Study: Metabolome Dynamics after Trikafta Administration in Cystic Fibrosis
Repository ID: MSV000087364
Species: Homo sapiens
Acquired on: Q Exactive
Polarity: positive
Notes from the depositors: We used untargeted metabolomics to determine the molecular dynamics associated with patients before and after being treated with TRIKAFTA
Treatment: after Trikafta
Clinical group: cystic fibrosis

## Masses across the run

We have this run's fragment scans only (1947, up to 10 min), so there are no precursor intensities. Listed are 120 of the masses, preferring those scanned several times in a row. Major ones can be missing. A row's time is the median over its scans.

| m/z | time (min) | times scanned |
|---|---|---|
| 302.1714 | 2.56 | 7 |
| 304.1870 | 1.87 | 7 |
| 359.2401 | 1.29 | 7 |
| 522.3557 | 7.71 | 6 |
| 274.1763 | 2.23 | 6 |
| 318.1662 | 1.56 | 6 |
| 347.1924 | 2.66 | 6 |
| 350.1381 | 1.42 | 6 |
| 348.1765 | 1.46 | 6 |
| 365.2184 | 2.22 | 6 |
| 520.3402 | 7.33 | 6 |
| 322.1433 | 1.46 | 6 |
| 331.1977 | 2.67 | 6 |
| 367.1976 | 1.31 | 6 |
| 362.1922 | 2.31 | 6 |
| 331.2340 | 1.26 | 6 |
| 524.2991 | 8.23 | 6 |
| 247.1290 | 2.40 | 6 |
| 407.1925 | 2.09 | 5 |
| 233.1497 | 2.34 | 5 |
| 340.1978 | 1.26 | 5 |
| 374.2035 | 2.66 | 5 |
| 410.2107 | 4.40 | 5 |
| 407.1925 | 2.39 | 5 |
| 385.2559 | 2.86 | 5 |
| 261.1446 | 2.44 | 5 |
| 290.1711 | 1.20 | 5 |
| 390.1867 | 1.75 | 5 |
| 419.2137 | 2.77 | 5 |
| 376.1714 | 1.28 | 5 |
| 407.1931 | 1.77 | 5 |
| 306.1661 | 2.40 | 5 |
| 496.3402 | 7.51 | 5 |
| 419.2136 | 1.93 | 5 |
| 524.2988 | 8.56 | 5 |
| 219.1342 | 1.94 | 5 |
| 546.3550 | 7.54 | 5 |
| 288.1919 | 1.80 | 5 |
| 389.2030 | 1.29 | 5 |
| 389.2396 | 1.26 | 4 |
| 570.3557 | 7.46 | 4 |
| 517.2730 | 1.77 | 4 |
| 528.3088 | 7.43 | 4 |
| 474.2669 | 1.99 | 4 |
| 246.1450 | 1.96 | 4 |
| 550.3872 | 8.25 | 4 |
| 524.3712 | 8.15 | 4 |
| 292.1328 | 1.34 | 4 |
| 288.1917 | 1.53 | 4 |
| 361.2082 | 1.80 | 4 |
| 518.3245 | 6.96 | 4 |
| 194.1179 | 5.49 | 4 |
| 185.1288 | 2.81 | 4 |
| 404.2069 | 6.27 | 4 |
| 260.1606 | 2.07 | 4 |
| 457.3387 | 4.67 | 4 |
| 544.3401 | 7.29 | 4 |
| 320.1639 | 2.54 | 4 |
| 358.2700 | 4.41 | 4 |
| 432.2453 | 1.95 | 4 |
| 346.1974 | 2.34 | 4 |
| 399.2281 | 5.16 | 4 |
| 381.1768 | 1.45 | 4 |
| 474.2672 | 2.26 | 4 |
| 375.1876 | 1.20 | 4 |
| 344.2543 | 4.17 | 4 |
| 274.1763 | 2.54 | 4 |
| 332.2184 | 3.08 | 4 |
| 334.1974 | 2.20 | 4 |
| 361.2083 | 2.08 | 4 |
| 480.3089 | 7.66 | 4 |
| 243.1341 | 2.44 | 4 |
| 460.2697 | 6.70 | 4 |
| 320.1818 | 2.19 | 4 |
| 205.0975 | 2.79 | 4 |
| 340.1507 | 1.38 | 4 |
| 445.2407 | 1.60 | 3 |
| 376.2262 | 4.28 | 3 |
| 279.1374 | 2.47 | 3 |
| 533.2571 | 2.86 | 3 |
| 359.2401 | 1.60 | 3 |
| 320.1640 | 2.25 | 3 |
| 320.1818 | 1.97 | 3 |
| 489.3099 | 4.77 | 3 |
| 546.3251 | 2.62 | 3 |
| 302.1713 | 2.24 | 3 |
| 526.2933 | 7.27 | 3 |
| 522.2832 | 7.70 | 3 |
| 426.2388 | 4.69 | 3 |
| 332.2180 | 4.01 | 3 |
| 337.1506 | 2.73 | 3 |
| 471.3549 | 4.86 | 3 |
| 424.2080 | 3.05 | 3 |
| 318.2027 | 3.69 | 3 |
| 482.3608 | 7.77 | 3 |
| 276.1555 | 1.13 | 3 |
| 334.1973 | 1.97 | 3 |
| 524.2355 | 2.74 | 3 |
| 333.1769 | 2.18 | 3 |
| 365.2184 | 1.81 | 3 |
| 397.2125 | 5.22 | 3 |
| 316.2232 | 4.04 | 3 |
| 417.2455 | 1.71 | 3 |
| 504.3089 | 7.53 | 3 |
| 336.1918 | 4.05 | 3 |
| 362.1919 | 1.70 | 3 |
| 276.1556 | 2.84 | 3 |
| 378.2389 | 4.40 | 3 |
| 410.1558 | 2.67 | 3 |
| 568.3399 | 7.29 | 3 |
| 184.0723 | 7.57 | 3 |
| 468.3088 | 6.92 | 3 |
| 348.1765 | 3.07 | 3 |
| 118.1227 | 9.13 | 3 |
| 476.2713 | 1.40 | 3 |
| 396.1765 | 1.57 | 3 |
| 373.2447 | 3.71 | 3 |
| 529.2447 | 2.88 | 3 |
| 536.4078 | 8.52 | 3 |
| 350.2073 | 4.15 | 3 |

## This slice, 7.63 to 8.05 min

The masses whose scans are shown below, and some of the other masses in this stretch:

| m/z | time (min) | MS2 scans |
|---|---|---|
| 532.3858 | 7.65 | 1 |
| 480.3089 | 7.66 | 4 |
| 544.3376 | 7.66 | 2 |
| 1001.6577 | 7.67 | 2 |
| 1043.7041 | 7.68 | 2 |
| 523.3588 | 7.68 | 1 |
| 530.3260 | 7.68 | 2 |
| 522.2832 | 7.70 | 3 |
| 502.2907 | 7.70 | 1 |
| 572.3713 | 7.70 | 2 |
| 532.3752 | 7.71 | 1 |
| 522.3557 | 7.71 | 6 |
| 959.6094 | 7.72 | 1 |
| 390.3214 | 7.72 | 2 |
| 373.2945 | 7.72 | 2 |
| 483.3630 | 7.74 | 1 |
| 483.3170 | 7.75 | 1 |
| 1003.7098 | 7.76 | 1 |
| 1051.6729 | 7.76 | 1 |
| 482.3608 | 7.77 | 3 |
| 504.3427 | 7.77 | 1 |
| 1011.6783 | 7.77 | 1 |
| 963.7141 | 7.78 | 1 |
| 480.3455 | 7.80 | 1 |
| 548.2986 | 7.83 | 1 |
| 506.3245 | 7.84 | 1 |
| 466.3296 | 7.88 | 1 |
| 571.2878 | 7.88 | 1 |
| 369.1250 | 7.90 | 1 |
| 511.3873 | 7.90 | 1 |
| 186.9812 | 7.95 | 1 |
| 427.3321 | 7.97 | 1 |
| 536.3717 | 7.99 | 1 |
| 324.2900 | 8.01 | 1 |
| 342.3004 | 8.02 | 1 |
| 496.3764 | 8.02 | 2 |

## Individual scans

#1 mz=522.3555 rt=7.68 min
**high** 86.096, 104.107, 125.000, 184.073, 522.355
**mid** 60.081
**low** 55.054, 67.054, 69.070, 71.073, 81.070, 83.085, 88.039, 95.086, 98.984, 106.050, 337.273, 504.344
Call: LPC 18:1, C26H52NO7P, [M+H]+; lysophosphatidylcholine by its class-specific fragments. Double-bond position and branching are not determined.
Peak assignments: 60.081 C3H10N+ | 69.070 C5H9+ | 81.070 C6H9+ | 86.096 C5H12N+ | 88.039 C3H6NO2+ | 95.086 C7H11+ | 98.984 H4O4P+ | 104.107 C5H14NO+ | 125.000 C2H6O4P+ | 184.073 C5H15NO4P+ | 337.273 C21H37O3+ | 504.344 C26H51NO6P+ (H2O lost) | 522.355 precursor

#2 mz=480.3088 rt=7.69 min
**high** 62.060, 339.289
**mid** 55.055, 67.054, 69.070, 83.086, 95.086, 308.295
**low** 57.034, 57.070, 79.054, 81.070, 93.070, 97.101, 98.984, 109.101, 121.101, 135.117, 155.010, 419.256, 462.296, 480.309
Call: [M+H]+ of LPE 18:1, C23H46NO7P (rule-based lipid annotation). Double-bond position and branching are not determined.
Peak assignments: 55.055 C4H7+ | 57.034 C3H5O+ | 57.070 C4H9+ | 62.060 C2H8NO+ | 67.054 C5H7+ | 69.070 C5H9+ | 81.070 C6H9+ | 83.086 C6H11+ | 93.070 C7H9+ | 95.086 C7H11+ | 97.101 C7H13+ | 98.984 H4O4P+ | 109.101 C8H13+ | 121.101 C9H13+ | 155.010 C3H8O5P+ | 308.295 C20H38NO+ (C3H9O6P lost) | 339.289 C21H39O3+ (C2H8NO4P lost) | 419.256 C21H40O6P+ (C2H7NO lost) | 480.309 precursor

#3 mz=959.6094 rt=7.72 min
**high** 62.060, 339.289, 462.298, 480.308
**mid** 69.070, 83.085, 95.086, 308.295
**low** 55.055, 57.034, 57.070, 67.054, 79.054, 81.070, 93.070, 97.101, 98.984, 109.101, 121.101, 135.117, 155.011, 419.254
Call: Appears at about the same time as scan 2, and together they fit one molecule, C23H46NO7P, as [M+H]+ there and [2M+H]+ here. That would make the ion C46H93N2O14P2+.
Peak assignments: 55.055 C4H7+ | 57.070 C4H9+ | 62.060 C2H8NO+ | 67.054 C5H7+ | 69.070 C5H9+ | 81.070 C6H9+ | 83.085 C6H11+ | 93.070 C7H9+ | 95.086 C7H11+ | 97.101 C7H13+ | 98.984 H4O4P+ | 109.101 C8H13+ | 121.101 C9H13+ | 135.117 C10H15+ | 155.011 C3H8O5P+ | 308.295 C20H38NO+ | 339.289 C21H39O3+ | 462.298 C23H45NO6P+ | 480.308 C23H47NO7P+

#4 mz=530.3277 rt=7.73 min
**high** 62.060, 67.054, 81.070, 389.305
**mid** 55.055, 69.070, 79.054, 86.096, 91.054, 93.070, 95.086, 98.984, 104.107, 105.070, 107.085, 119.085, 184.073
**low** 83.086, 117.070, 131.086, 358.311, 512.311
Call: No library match. Candidate ion formulas, none certain: C34H44NO4+, score 0.39. Low-mass fragments fit 131.086 C10H11+, 119.085 C9H11+, 117.070 C9H9+, 107.085 C8H11+, 105.070 C8H9+, 104.107 C5H14NO+, 95.086 C7H11+, 93.070 C7H9+, 91.054 C7H7+, 86.096 C5H12N+, 83.086 C6H11+, 81.070 C6H9+, 79.054 C6H7+, 69.070 C5H9+, 67.054 C5H7+, 62.060 C2H8NO+, 55.055 C4H7+. Commonly read as 104.107 (choline), 91.054 (benzyl or tropylium), though other structures fit.

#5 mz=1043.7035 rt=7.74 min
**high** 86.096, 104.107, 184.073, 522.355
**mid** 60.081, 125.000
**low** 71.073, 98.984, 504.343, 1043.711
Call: Elutes with scan 1, and together they fit one molecule, C26H52NO7P, as [M+H]+ there and [2M+H]+ here. That would make the ion C52H105N2O14P2+.
Peak assignments: 60.081 C3H10N+ | 86.096 C5H12N+ | 104.107 C5H14NO+ | 125.000 C2H6O4P+ | 184.073 C5H15NO4P+ | 504.343 C26H51NO6P+ | 1043.711 precursor

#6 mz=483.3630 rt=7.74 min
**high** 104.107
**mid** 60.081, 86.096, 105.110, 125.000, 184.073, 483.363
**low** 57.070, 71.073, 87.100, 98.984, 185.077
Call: Probably LPC O-16:0, C24H52NO6P, as [M+H]+. The selected precursor is its M+1 isotope peak. (p = 0.85)

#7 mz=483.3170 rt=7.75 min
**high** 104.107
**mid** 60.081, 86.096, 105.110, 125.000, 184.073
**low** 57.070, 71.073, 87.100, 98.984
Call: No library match. No formula scored well. Low-mass fragments fit 104.107 C5H14NO+, 86.096 C5H12N+, 60.081 C3H10N+. Commonly read as 104.107 (choline), though other structures fit.

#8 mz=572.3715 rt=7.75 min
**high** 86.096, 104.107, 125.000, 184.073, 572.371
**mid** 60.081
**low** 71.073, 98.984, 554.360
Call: [M+H]+ of LPC 22:4, C30H54NO7P (rule-based lipid annotation). Double-bond position and branching are not determined.
Peak assignments: 60.081 C3H10N+ | 86.096 C5H12N+ | 98.984 H4O4P+ | 104.107 C5H14NO+ | 125.000 C2H6O4P+ | 184.073 C5H15NO4P+ | 554.360 C30H53NO6P+ (H2O lost) | 572.371 precursor

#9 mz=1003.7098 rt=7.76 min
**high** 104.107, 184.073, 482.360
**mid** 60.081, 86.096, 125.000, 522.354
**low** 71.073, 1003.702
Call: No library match. No formula scored well. Low-mass fragments fit 104.107 C5H14NO+, 86.096 C5H12N+, 60.081 C3H10N+. Commonly read as 104.107 (choline), though other structures fit.

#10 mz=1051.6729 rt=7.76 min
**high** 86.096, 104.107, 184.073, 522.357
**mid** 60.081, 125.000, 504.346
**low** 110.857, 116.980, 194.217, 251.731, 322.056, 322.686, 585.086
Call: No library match. No formula scored well. Low-mass fragments fit 104.107 C5H14NO+, 86.096 C5H12N+, 60.081 C3H10N+. Commonly read as 104.107 (choline), though other structures fit.

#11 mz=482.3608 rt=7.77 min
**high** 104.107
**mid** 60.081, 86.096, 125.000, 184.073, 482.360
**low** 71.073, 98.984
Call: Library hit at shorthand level: LPC O-16:0 | C24H52NO6P | [M+H]+. Branching and the place of the chain on the backbone are not determined.
Peak assignments: 60.081 C3H10N+ | 86.096 C5H12N+ | 104.107 C5H14NO+ | 125.000 C2H6O4P+ | 184.073 C5H15NO4P+ | 482.360 precursor

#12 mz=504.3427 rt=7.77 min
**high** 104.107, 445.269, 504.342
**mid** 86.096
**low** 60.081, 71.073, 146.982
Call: Elutes with scan 11, and together they fit one molecule, C24H52NO6P, as [M+H]+ there and [M+Na]+ here. A weak lead: LPC O-16:0, C24H52NO6P, [M+Na]+. (p = 0.64).
Peak assignments: 86.096 C5H12N+ | 104.107 C5H14NO+ | 146.982 C2H5NaO4P+ | 445.269 C21H43NaO6P+ (C3H9N lost) | 504.342 precursor

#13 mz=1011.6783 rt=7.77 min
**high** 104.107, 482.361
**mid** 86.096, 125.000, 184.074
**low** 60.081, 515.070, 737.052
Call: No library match. No formula scored well. Low-mass fragments fit 104.107 C5H14NO+, 86.096 C5H12N+, 60.081 C3H10N+. Commonly read as 104.107 (choline), though other structures fit.

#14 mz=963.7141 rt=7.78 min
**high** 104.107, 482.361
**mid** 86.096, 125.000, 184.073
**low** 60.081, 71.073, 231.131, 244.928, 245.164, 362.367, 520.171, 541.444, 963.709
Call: Appears at about the same time as scan 11, and together they fit one molecule, C24H52NO6P, as [M+H]+ there and [2M+H]+ here. So this ion is probably C48H105N2O12P2+.
Peak assignments: 60.081 C3H10N+ | 86.096 C5H12N+ | 104.107 C5H14NO+ | 125.000 C2H6O4P+ | 184.073 C5H15NO4P+ | 482.361 C24H53NO6P+ | 963.709 precursor

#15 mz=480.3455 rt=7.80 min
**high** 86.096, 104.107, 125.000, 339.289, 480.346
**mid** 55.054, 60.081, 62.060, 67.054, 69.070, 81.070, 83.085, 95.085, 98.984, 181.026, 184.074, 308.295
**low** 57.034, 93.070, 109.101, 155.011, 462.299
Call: Probably LPC O-16:1, C24H50NO6P, as [M+H]+. (p = 0.85).
Peak assignments: 55.054 C4H7+ | 57.034 C3H5O+ | 60.081 C3H10N+ | 62.060 C2H8NO+ | 67.054 C5H7+ | 69.070 C5H9+ | 81.070 C6H9+ | 83.085 C6H11+ | 86.096 C5H12N+ | 93.070 C7H9+ | 95.085 C7H11+ | 98.984 H4O4P+ | 104.107 C5H14NO+ | 109.101 C8H13+ | 125.000 C2H6O4P+ | 155.011 C3H8O5P+ | 181.026 C5H10O5P+ | 184.074 C5H15NO4P+ | 308.295 C20H38NO+ | 339.289 C21H39O3+ | 480.346 precursor

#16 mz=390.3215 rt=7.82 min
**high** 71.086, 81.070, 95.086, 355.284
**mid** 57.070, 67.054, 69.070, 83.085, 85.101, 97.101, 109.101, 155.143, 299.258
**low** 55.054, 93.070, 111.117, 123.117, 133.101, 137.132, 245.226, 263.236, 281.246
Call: A weak lead: MG 18:1;O, C21H40O5, [M+NH4]+. (p = 0.69).
Peak assignments: 55.054 C4H7+ | 57.070 C4H9+ | 67.054 C5H7+ | 69.070 C5H9+ | 71.086 C5H11+ | 81.070 C6H9+ | 83.085 C6H11+ | 85.101 C6H13+ | 93.070 C7H9+ | 95.086 C7H11+ | 97.101 C7H13+ | 109.101 C8H13+ | 123.117 C9H15+ | 133.101 C10H13+ | 137.132 C10H17+ | 155.143 C10H19O+ | 245.226 C18H29+ | 263.236 C18H31O+ | 299.258 C18H35O3+ (C3H9NO2 lost) | 355.284 C21H39O4+ (H2O + NH3 lost)

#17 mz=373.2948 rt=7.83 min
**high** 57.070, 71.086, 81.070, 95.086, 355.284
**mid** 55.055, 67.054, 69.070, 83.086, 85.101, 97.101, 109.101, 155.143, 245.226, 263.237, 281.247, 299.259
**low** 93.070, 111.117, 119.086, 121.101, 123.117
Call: Elutes with scan 16, and together they fit one molecule, C21H40O5, as [M+NH4]+ there and [M+H]+ here. [M+H]+ of MG 18:1;O, C21H40O5. (p = 0.91).
Peak assignments: 55.055 C4H7+ | 57.070 C4H9+ | 67.054 C5H7+ | 69.070 C5H9+ | 71.086 C5H11+ | 81.070 C6H9+ | 83.086 C6H11+ | 85.101 C6H13+ | 93.070 C7H9+ | 95.086 C7H11+ | 97.101 C7H13+ | 109.101 C8H13+ | 111.117 C8H15+ | 119.086 C9H11+ | 121.101 C9H13+ | 123.117 C9H15+ | 155.143 C10H19O+ | 245.226 C18H29+ | 263.237 C18H31O+ | 281.247 C18H33O2+ (C3H8O3 lost) | 299.259 C18H35O3+ (C3H6O2 lost) | 355.284 C21H39O4+ (H2O lost)

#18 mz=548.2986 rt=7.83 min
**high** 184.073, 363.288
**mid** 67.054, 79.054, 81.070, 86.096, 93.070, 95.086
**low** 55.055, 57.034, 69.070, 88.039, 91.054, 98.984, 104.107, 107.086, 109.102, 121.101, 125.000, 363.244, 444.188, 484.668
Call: [M+H]+ of LPS 20:3, C26H46NO9P. (p = 0.92).
Peak assignments: 55.055 C4H7+ | 57.034 C3H5O+ | 67.054 C5H7+ | 69.070 C5H9+ | 79.054 C6H7+ | 81.070 C6H9+ | 86.096 C5H12N+ | 88.039 C3H6NO2+ | 91.054 C7H7+ | 93.070 C7H9+ | 95.086 C7H11+ | 98.984 H4O4P+ | 107.086 C8H11+ | 109.102 C8H13+ | 121.101 C9H13+ | 125.000 C2H6O4P+ | 184.073 C5H15NO4P+ | 363.288 C23H39O3+ (C3H8NO6P lost)

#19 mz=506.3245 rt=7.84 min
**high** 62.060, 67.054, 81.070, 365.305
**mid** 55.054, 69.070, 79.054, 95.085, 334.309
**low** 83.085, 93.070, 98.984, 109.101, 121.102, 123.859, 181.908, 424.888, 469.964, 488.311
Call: LPE 20:2, C25H48NO7P, [M+H]+; lysophosphatidylethanolamine by its class-specific fragments. Double-bond position and branching are not determined.
Peak assignments: 55.054 C4H7+ | 62.060 C2H8NO+ | 67.054 C5H7+ | 69.070 C5H9+ | 79.054 C6H7+ | 81.070 C6H9+ | 83.085 C6H11+ | 93.070 C7H9+ | 95.085 C7H11+ | 98.984 H4O4P+ | 109.101 C8H13+ | 121.102 C9H13+ | 365.305 C23H41O3+ (C2H8NO4P lost)

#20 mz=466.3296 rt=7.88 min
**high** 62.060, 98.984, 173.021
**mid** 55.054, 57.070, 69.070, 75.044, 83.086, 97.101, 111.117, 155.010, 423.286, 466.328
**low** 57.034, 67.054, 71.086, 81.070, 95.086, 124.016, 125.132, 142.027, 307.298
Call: Likely formula C23H48NO6P ([M+H]+, ion C23H49NO6P+). (p = 0.99). Likely class: Glycerophospholipids.
Peak assignments: 55.054 C4H7+ | 57.034 C3H5O+ | 57.070 C4H9+ | 62.060 C2H8NO+ | 67.054 C5H7+ | 69.070 C5H9+ | 71.086 C5H11+ | 75.044 C3H7O2+ | 81.070 C6H9+ | 83.086 C6H11+ | 95.086 C7H11+ | 97.101 C7H13+ | 98.984 H4O4P+ | 111.117 C8H15+ | 124.016 C2H7NO3P+ | 125.132 C9H17+ | 142.027 C2H9NO4P+ | 155.010 C3H8O5P+ | 173.021 C3H10O6P+ | 423.286 C21H44O6P+ (C2H5N lost) | 466.328 precursor

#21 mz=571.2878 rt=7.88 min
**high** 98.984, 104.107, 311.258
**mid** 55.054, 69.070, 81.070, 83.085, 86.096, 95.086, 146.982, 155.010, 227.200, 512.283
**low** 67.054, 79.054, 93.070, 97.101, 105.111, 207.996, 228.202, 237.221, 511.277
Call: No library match. No formula scored well. Low-mass fragments fit 104.107 C5H14NO+, 97.101 C7H13+, 95.086 C7H11+, 93.070 C7H9+, 86.096 C5H12N+, 83.085 C6H11+, 81.070 C6H9+, 79.054 C6H7+, 69.070 C5H9+, 67.054 C5H7+, 55.054 C4H7+. Commonly read as 104.107 (choline), though other structures fit.

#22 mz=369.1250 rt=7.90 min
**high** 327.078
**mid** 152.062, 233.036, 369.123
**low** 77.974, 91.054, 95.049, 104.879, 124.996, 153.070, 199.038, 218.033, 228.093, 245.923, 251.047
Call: [M+H]+ of C21H21O4P; a weak lead is diphenyl (4-propan-2-ylphenyl) phosphate, CC(C)c1ccc(OP(=O)(Oc2ccccc2)Oc2ccccc2)cc1 or something close to it. (p = 0.51).
Peak assignments: 91.054 C7H7+ | 95.049 C6H7O+ | 152.062 C12H8+• | 153.070 C12H9+ | 233.036 C12H10O3P+ (C9H12O lost) | 251.047 C12H12O4P+ (C9H10 lost) | 327.078 C18H16O4P+ (C3H6 lost) | 369.123 precursor

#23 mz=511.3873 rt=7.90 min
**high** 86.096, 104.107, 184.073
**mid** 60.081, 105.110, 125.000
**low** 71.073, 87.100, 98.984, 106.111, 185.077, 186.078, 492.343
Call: Best ion formula, uncertain: C25H56N2O6P+. This ion alone may not settle the call. (p = 0.79).
Peak assignments: 60.081 C3H10N+ | 86.096 C5H12N+ | 104.107 C5H14NO+ | 125.000 C2H6O4P+ | 184.073 C5H15NO4P+

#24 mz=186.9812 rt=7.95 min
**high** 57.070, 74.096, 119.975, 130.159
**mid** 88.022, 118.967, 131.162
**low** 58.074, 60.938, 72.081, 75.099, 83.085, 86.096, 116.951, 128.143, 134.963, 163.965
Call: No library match. No formula scored well.

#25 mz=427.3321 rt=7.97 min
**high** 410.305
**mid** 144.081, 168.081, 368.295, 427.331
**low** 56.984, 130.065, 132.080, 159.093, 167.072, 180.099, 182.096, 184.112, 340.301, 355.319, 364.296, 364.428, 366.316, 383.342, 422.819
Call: Ion formula C27H43N2O2+; adduct and structure open. (p = 0.98). Likely class: Indoles and derivatives.
Peak assignments: 130.065 C9H8N+ | 132.080 C9H10N+ | 144.081 C10H10N+ | 159.093 C10H11N2+ | 168.081 C12H10N+ | 182.096 C13H12N+ | 184.112 C13H14N+ | 340.301 C24H38N+ (C3H5NO2 lost) | 366.316 C26H40N+ (CH3NO2 lost) | 368.295 C25H38NO+ (C2H5NO lost) | 383.342 C26H43N2+ (CO2 lost) | 410.305 C27H40NO2+ (NH3 lost) | 427.331 precursor

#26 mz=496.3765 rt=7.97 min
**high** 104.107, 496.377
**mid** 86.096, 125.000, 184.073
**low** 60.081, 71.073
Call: A weak lead: LPC O-17:0, C25H54NO6P, [M+H]+. (p = 0.67).
Peak assignments: 60.081 C3H10N+ | 86.096 C5H12N+ | 104.107 C5H14NO+ | 125.000 C2H6O4P+ | 184.073 C5H15NO4P+ | 496.377 precursor

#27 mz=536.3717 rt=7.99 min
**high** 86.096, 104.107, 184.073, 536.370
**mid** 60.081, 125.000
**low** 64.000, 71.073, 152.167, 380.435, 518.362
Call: Fragments are those of a lysophosphatidylcholine. Mass fits LPC 19:1, C27H54NO7P, as [M+H]+.
Peak assignments: 60.081 C3H10N+ | 86.096 C5H12N+ | 104.107 C5H14NO+ | 125.000 C2H6O4P+ | 184.073 C5H15NO4P+ | 518.362 C27H53NO6P+ (H2O lost) | 536.370 precursor

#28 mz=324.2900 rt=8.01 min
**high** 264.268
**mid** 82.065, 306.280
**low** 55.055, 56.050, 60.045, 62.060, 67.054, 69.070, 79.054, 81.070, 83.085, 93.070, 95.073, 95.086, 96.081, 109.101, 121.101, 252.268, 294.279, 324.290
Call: [M+H-H2O]+ of Cer 18:1;O2/2:0, C20H39NO3; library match, given at the level the spectrum supports.
Peak assignments: 55.055 C4H7+ | 56.050 C3H6N+ | 60.045 C2H6NO+ | 67.054 C5H7+ | 69.070 C5H9+ | 79.054 C6H7+ | 81.070 C6H9+ | 82.065 C5H8N+ | 83.085 C6H11+ | 93.070 C7H9+ | 95.086 C7H11+ | 96.081 C6H10N+ | 109.101 C8H13+ | 121.101 C9H13+ | 252.268 C17H34N+ (C3H4O2 lost) | 264.268 C18H34N+ (C2H4O2 lost) | 294.279 C19H36NO+ (CH2O lost) | 306.280 C20H36NO+ (H2O lost) | 324.290 precursor

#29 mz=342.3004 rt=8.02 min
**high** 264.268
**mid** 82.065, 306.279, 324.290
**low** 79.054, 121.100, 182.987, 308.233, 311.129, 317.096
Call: Comes out with scan 28, and together they fit one molecule, C20H39NO3, as [M+H-H2O]+ there and [M+H]+ here. A weak lead: Cer 20:1;O2, C20H39NO3, [M+H]+. (p = 0.59).
Peak assignments: 79.054 C6H7+ | 82.065 C5H8N+ | 121.100 C9H13+ | 264.268 C18H34N+ (C2H6O3 lost) | 306.279 C20H36NO+ (2 H2O lost) | 324.290 C20H38NO2+ (H2O lost)

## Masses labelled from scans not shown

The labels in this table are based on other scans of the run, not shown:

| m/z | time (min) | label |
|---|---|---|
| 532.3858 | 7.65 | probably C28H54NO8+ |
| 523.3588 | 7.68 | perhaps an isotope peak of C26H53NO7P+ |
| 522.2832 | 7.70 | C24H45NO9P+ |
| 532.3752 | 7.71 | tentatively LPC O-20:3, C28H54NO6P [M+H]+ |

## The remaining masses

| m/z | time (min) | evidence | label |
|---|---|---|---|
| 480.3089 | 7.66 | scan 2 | LPE 18:1, C23H46NO7P [M+H]+ |
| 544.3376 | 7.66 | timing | probably [M+Na]+ of the molecule that gives 522.3557 (LPC 18:1) |
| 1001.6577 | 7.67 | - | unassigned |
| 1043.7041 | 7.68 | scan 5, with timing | probably [2M+H]+ of the molecule that gives 522.3557 (LPC 18:1) |
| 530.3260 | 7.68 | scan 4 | unassigned |
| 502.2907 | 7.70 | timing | probably [M+Na]+ of the molecule that gives 480.3089 (LPE 18:1) |
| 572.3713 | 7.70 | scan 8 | LPC 22:4, C30H54NO7P [M+H]+ |
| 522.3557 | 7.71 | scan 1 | LPC 18:1, C26H52NO7P [M+H]+ |
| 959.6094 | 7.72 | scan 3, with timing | probably [2M+H]+ of the molecule that gives 480.3089 (LPE 18:1) |
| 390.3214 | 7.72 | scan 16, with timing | probably [M+NH4]+ of the molecule that gives 373.2945 (MG 18:1;O) |
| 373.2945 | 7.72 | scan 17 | MG 18:1;O, C21H40O5 [M+H]+ |
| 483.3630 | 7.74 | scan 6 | perhaps an isotope peak of C24H53NO6P+ |
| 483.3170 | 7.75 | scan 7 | unassigned |
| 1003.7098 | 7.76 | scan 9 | unassigned |
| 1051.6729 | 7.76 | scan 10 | unassigned |
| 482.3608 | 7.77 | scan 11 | putatively LPC O-16:0, C24H52NO6P [M+H]+ |
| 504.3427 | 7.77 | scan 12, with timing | probably [M+Na]+ of the molecule that gives 482.3608 (putatively LPC O-16:0) |
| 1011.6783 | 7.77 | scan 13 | unassigned |
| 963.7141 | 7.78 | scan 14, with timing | probably [2M+H]+ of the molecule that gives 482.3608 (putatively LPC O-16:0) |
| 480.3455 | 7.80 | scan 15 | likely LPC O-16:1, C24H50NO6P [M+H]+ |
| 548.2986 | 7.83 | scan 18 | LPS 20:3, C26H46NO9P [M+H]+ |
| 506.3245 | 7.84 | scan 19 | LPE 20:2, C25H48NO7P [M+H]+ |
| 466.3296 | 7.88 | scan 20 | probably C23H48NO6P [M+H]+ |
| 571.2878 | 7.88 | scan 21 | unassigned |
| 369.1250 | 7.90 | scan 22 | tentatively diphenyl (4-propan-2-ylphenyl) phosphate or an isomer, C21H21O4P [M+H]+, usually a lab contaminant |
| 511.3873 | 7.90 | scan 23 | tentatively C25H56N2O6P+ |
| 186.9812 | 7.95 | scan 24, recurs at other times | unassigned (perhaps background, or a peak's tail) |
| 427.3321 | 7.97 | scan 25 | C27H43N2O2+ |
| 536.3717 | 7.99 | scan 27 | LPC 19:1, C27H54NO7P [M+H]+ |
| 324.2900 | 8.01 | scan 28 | putatively Cer 18:1;O2/2:0, C20H39NO3 [M+H-H2O]+ |
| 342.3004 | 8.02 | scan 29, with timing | probably [M+H]+ of the molecule that gives 324.2900 (putatively Cer 18:1;O2/2:0) |
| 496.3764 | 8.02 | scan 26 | tentatively LPC O-17:0, C25H54NO6P [M+H]+ |

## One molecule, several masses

- At 7.66 min, 3 masses probably come from one molecule, LPE 18:1 (C23H46NO7P): 480.3089 [M+H]+, 502.2907 [M+Na]+ and 959.6094 [2M+H]+.
- At 7.71 min, 3 masses probably come from one molecule, LPC 18:1 (C26H52NO7P): 522.3557 [M+H]+, 544.3376 [M+Na]+ and 1043.7041 [2M+H]+.
- At 7.72 min, 2 masses probably come from one molecule, MG 18:1;O (C21H40O5): 373.2945 [M+H]+ and 390.3214 [M+NH4]+.
- At 7.77 min, 3 masses probably come from one molecule, putatively LPC O-16:0 (C24H52NO6P): 482.3608 [M+H]+, 504.3427 [M+Na]+ and 963.7141 [2M+H]+.
- At 8.01 min, 2 masses probably come from one molecule, putatively Cer 18:1;O2/2:0 (C20H39NO3): 324.2900 [M+H-H2O]+ and 342.3004 [M+H]+.